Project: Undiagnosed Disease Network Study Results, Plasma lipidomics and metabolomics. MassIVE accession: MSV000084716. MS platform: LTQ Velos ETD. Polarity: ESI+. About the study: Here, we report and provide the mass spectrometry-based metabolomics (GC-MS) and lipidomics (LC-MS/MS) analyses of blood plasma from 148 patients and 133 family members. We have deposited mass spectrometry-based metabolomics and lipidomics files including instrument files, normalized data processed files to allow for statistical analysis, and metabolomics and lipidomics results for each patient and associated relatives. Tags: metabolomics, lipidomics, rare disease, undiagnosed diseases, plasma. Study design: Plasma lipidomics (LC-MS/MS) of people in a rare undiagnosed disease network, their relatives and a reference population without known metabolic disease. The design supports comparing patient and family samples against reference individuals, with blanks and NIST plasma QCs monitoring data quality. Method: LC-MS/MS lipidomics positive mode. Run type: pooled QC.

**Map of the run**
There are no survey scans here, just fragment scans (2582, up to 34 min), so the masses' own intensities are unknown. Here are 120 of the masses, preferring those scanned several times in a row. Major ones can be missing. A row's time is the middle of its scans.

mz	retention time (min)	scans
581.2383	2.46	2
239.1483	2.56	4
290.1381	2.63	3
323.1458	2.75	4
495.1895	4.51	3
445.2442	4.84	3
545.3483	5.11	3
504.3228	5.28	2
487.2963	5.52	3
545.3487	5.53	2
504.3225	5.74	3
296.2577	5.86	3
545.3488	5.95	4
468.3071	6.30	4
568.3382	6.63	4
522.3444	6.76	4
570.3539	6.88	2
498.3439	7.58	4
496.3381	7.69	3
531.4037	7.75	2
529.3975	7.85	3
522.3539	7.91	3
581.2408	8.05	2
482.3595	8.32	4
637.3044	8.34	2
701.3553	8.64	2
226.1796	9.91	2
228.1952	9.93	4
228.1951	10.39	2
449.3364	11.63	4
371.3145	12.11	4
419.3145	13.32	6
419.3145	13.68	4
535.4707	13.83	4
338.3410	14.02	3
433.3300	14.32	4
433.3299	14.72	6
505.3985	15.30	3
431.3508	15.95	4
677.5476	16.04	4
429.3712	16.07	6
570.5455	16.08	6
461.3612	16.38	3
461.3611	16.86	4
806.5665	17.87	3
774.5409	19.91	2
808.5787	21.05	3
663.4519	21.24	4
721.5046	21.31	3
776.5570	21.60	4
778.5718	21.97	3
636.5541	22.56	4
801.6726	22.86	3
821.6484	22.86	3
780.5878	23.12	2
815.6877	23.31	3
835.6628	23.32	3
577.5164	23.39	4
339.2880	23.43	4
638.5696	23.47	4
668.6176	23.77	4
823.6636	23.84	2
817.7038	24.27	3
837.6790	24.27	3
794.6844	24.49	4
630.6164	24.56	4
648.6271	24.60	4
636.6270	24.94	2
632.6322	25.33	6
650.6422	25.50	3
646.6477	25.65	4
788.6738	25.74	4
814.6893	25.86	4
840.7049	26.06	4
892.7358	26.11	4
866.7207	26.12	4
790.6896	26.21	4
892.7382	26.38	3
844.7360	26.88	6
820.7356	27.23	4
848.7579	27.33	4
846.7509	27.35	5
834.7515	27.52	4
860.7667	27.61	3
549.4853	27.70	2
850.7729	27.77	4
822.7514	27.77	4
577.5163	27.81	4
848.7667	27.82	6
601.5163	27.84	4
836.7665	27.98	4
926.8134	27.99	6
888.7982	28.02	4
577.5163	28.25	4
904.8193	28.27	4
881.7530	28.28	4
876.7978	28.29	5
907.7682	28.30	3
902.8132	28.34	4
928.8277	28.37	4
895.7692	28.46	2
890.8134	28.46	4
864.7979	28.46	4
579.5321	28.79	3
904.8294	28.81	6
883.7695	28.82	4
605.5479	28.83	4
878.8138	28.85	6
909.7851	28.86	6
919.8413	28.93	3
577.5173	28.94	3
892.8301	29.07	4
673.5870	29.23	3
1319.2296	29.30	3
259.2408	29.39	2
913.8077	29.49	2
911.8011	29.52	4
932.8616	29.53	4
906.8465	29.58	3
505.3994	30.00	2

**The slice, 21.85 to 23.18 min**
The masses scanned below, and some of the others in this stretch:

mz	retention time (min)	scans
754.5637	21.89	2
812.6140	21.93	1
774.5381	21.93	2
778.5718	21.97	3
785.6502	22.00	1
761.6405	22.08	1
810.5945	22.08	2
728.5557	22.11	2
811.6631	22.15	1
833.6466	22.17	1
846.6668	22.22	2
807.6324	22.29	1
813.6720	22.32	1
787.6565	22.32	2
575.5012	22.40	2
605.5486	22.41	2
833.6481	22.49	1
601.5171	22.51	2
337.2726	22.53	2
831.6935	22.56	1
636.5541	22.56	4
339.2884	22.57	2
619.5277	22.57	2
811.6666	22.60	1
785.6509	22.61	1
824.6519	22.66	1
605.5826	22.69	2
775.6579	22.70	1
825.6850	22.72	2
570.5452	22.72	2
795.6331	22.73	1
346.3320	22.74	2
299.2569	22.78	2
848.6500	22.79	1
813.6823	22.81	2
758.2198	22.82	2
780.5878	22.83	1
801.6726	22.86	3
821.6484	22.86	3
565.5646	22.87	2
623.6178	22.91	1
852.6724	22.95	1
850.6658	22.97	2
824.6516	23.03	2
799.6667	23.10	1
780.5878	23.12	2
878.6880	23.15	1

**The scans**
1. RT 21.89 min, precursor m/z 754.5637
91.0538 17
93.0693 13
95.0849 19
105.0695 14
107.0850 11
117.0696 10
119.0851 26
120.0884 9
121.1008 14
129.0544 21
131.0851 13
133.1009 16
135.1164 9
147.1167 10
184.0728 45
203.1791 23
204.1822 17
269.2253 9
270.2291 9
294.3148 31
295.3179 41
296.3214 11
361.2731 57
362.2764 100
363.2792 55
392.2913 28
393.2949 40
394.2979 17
By mass alone: 147.1167 C11H15+, 135.1164 C10H15+, 133.1009 C10H13+, 131.0851 C10H11+, 129.0544 C6H9O3+, 121.1008 C9H13+, 119.0851 C9H11+, 117.0696 C9H9+, 107.0850 C8H11+, 105.0695 C8H9+, 95.0849 C7H11+, 93.0693 C7H9+, 91.0538 C7H7+. Possible markers: 91.0538 (benzyl or tropylium).

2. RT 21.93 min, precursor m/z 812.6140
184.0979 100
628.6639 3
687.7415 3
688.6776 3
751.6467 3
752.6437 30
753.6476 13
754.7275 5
Tentative composition C46H87NO8P+.

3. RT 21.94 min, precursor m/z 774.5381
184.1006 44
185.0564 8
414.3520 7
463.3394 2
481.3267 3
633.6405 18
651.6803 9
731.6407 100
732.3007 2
Tentative composition C43H78NNaO7P+. This scan alone may not settle the call. Much of the strong signal is not assigned to this ion.

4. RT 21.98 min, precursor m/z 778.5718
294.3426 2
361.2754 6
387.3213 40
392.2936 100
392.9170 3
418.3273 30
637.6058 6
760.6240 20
Tentative composition C45H81NO7P+. Estimated probability 0.82. Likely class: Glycerophospholipids.
Annotated peaks: m/z 392.2936 C27H38NO+

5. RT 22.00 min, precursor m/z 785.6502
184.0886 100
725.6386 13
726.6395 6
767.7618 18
Likely the lipid SM 40:2;O2 (C45H89N2O6P, [M+H]+). Estimated probability 0.82.

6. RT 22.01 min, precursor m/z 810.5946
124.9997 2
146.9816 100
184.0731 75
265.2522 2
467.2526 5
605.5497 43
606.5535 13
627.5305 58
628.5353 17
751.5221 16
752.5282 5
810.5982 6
The ion is C44H86NNaO8P+. This scan alone may not settle the call. Estimated probability 0.92.
Annotated peaks: m/z 146.9816 C2H5NaO4P+ | m/z 467.2526 C23H41NaO6P+ | m/z 605.5497 C39H73O4+ | m/z 751.5221 C41H77NaO8P+ loss of C3H9N | m/z 810.5982 C44H86NNaO8P+ precursor

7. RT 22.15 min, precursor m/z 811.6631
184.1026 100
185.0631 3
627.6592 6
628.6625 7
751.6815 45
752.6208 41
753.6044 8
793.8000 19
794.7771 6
Tentative composition C47H92N2O6P+. This scan alone may not settle the call.

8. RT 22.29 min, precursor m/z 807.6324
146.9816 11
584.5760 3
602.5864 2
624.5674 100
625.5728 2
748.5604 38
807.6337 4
A weak lead: SM 40:2;O2, C45H89N2O6P, [M+Na]+. Estimated probability 0.51.
Annotated peaks: m/z 146.9816 C2H5NaO4P+ | m/z 748.5604 C42H80NNaO6P+ loss of C3H9N | m/z 807.6337 C45H89N2NaO6P+ precursor

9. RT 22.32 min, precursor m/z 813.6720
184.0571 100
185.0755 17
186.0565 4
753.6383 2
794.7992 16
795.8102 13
Tentative composition C47H92N2O6P+. The selected precursor is its M+2 isotope peak.

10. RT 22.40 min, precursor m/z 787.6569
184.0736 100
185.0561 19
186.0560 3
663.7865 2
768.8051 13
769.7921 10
A weak lead: SM 40:2;O2, C45H89N2O6P, [M+H]+. The selected precursor is its M+2 isotope peak. Estimated probability 0.62.

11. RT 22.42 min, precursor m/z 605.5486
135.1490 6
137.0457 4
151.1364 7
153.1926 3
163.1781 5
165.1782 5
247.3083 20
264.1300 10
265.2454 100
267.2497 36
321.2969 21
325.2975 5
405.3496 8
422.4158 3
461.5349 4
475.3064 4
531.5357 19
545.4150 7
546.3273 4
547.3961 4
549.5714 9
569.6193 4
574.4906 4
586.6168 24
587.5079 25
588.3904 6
Tentative composition C39H73O4+.

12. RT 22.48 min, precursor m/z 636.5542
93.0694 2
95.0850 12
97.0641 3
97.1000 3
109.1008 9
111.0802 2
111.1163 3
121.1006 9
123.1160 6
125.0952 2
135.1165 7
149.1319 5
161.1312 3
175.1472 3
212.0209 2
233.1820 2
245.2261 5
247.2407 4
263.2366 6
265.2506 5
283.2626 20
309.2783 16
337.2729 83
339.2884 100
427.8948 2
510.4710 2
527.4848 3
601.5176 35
DG 18:1_18:2, C39H70O5, [M+NH4]+; diacylglycerol by its class-specific fragments.
Annotated peaks: m/z 95.0850 C7H11+ | m/z 109.1008 C8H13+ | m/z 121.1006 C9H13+ | m/z 123.1160 C9H15+ | m/z 135.1165 C10H15+ | m/z 149.1319 C11H17+ | m/z 245.2261 C18H29+ | m/z 263.2366 C18H31O+ | m/z 283.2626 C18H35O2+ | m/z 309.2783 C20H37O2+ | m/z 337.2729 C21H37O3+ | m/z 339.2884 C21H39O3+ | m/z 601.5176 C39H69O4+ loss of H2O + NH3

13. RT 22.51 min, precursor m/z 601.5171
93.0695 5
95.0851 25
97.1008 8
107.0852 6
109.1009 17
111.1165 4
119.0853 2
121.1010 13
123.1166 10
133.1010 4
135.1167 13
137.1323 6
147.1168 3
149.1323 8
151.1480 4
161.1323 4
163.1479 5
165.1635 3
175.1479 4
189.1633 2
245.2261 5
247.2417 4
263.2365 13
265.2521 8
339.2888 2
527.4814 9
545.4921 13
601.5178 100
Comes out with scan 12, and the two masses fit one molecule, C39H70O5, as [M+NH4]+ there and [M+H-H2O]+ here. That would make the ion C39H69O4+.
Annotated peaks: m/z 93.0695 C7H9+ | m/z 95.0851 C7H11+ | m/z 97.1008 C7H13+ | m/z 107.0852 C8H11+ | m/z 109.1009 C8H13+ | m/z 111.1165 C8H15+ | m/z 119.0853 C9H11+ | m/z 121.1010 C9H13+ | m/z 123.1166 C9H15+ | m/z 133.1010 C10H13+ | m/z 135.1167 C10H15+ | m/z 137.1323 C10H17+ | m/z 147.1168 C11H15+ | m/z 149.1323 C11H17+ | m/z 151.1480 C11H19+ | m/z 161.1323 C12H17+ | m/z 163.1479 C12H19+ | m/z 165.1635 C12H21+ | m/z 175.1479 C13H19+ | m/z 189.1633 C14H21+ | m/z 245.2261 C18H29+ | m/z 247.2417 C18H31+ | m/z 263.2365 C18H31O+ | m/z 265.2521 C18H33O+ | m/z 339.2888 C21H39O3+ | m/z 527.4814 C36H63O2+ loss of C3H6O2 | m/z 545.4921 C36H65O3+ loss of C3H4O | m/z 601.5178 C39H69O4+ precursor

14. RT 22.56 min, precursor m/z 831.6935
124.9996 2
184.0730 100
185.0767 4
Ion C47H96N2O7P+, likely [M+H]+ of C47H95N2O7P; structure open. Estimated probability 0.85.
Annotated peaks: m/z 184.0730 C5H15NO4P+

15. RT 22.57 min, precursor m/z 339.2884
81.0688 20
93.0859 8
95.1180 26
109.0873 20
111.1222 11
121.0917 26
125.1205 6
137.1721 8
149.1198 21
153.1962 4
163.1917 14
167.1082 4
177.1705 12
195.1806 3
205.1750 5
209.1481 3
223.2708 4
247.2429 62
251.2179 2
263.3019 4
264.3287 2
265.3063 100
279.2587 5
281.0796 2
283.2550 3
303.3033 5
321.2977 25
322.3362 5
The ion is C21H39O3+. This scan alone may not settle the call.

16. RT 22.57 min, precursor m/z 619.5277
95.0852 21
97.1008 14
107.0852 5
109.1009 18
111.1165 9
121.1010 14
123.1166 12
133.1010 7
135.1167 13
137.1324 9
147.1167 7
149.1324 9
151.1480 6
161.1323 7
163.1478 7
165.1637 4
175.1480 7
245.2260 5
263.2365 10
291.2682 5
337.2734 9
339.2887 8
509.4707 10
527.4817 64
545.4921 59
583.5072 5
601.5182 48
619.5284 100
Appears at about the same time as scan 12, and the two masses fit one molecule, C39H70O5, as [M+NH4]+ there and [M+H]+ here. So this ion is probably C39H71O5+.
Annotated peaks: m/z 95.0852 C7H11+ | m/z 97.1008 C7H13+ | m/z 107.0852 C8H11+ | m/z 109.1009 C8H13+ | m/z 111.1165 C8H15+ | m/z 121.1010 C9H13+ | m/z 123.1166 C9H15+ | m/z 133.1010 C10H13+ | m/z 135.1167 C10H15+ | m/z 137.1324 C10H17+ | m/z 147.1167 C11H15+ | m/z 149.1324 C11H17+ | m/z 151.1480 C11H19+ | m/z 161.1323 C12H17+ | m/z 163.1478 C12H19+ | m/z 165.1637 C12H21+ | m/z 175.1480 C13H19+ | m/z 245.2260 C18H29+ | m/z 263.2365 C18H31O+ | m/z 291.2682 C20H35O+ | m/z 337.2734 C21H37O3+ | m/z 339.2887 C21H39O3+ | m/z 509.4707 C36H61O+ | m/z 527.4817 C36H63O2+ loss of C3H8O3 | m/z 545.4921 C36H65O3+ loss of C3H6O2 | m/z 583.5072 C39H67O3+ loss of 2 H2O | m/z 601.5182 C39H69O4+ loss of H2O | m/z 619.5284 C39H71O5+ precursor

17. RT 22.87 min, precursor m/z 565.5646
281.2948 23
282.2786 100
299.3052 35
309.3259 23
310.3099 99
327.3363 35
[M+H]+ of C36H72N2O2; probably N-[2-(hexadecanoylamino)ethyl]octadecanamide, CCCCCCCCCCCCCCCCCC(=O)NCCNC(=O)CCCCCCCCCCCCCCC or a near isomer. Estimated probability 0.73. Likely class: Fatty Acyls.
Annotated peaks: m/z 281.2948 C18H37N2+ | m/z 282.2786 C18H36NO+ | m/z 299.3052 C18H39N2O+ | m/z 309.3259 C20H41N2+ | m/z 310.3099 C20H40NO+ | m/z 327.3363 C20H43N2O+

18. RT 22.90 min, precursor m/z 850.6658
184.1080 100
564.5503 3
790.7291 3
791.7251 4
Tentative composition C50H93NO7P+. This scan alone may not settle the call. Estimated probability 0.72.

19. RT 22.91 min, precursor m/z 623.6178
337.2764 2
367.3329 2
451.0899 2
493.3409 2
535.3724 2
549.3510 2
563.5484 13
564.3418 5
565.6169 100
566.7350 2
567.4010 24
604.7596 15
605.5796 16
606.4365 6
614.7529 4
Likely inorganic or metal-containing ion. This scan alone may not settle the call. Estimated probability 0.78.

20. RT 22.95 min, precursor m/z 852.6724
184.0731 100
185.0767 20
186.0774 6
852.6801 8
Likely the lipid PC O-42:5 (C50H92NO7P, [M+H]+). The selected precursor is its M+2 isotope peak. Estimated probability 0.74.

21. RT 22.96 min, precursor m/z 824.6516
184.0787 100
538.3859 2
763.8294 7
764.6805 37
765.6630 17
Tentative composition C48H91NO7P+. This scan alone may not settle the call. Much of the strong signal is not assigned to this ion.

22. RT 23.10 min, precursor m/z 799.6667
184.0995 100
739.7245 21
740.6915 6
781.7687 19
Lipid SM 41:2;O2 (C46H91N2O6P, [M+H]+); chains and positions are not fixed. This scan alone may not settle the call. Estimated probability 0.90.
Annotated peaks: m/z 184.0995 C12H12N2+•

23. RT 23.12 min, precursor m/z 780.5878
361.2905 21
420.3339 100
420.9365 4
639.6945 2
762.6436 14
Tentative composition C45H83NO7P+. Estimated probability 0.79. Likely class: Glycerophospholipids. This scan alone may not settle the call.

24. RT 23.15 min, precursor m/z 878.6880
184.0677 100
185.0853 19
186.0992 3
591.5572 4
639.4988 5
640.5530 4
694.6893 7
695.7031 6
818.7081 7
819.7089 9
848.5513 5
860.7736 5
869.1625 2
Tentative composition C52H95NO7P+. The selected precursor is its M+2 isotope peak.

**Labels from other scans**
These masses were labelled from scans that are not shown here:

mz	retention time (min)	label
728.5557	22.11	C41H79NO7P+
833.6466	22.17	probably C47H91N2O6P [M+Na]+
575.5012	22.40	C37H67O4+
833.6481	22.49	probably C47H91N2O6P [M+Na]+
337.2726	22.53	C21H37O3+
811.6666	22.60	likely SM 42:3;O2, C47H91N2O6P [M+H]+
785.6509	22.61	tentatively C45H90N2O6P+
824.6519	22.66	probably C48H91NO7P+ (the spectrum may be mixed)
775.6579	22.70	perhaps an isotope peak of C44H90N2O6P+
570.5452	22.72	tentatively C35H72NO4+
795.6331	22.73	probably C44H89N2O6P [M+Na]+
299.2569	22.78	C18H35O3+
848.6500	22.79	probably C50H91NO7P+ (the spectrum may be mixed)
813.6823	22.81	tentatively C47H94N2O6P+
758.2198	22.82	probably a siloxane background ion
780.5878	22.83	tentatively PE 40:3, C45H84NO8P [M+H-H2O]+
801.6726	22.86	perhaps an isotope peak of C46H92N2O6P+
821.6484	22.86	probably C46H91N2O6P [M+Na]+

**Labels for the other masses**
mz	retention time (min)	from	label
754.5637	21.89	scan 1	no label
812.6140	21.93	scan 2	tentatively C46H87NO8P+
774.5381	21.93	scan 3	tentatively C43H78NNaO7P+ (the spectrum may be mixed)
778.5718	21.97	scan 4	tentatively C45H81NO7P+
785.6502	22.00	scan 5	likely SM 40:2;O2, C45H89N2O6P [M+H]+
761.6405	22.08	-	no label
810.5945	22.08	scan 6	probably C44H86NNaO8P+
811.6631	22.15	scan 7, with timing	probably [M+H]+ of the molecule that gives 833.6466 (C47H91N2O6P)
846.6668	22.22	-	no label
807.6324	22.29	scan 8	tentatively SM 40:2;O2, C45H89N2O6P [M+Na]+
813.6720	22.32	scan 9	perhaps an isotope peak of C47H92N2O6P+
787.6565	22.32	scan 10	perhaps an isotope peak of C45H90N2O6P+
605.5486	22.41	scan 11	tentatively C39H73O4+
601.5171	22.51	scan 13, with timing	probably [M+H-H2O]+ of the molecule that gives 636.5541 (DG 18:1_18:2)
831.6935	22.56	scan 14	probably C47H95N2O7P [M+H]+
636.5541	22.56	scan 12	DG 18:1_18:2, C39H70O5 [M+NH4]+
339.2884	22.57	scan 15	probably C21H39O3+
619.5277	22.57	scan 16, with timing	probably [M+H]+ of the molecule that gives 636.5541 (DG 18:1_18:2)
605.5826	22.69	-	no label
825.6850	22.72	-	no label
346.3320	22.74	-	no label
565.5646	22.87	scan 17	likely N-[2-(hexadecanoylamino)ethyl]octadecanamide or an isomer, C36H72N2O2 [M+H]+, usually a lab contaminant
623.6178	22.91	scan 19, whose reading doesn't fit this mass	no label
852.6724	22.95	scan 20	perhaps an isotope peak of C50H93NO7P+
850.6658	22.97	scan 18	tentatively C50H93NO7P+
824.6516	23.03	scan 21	tentatively C48H91NO7P+ (the spectrum may be mixed)
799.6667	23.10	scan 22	likely SM 41:2;O2, C46H91N2O6P [M+H]+
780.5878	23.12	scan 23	tentatively C45H83NO7P+
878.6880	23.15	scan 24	perhaps an isotope peak of C52H95NO7P+

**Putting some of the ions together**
- At 22.17 min, 2 masses probably come from one molecule, C47H91N2O6P: 833.6466 [M+Na]+ and 811.6631 [M+H]+.
- At 22.56 min, 3 masses probably come from one molecule, DG 18:1_18:2 (C39H70O5): 636.5541 [M+NH4]+, 619.5277 [M+H]+ and 601.5171 [M+H-H2O]+.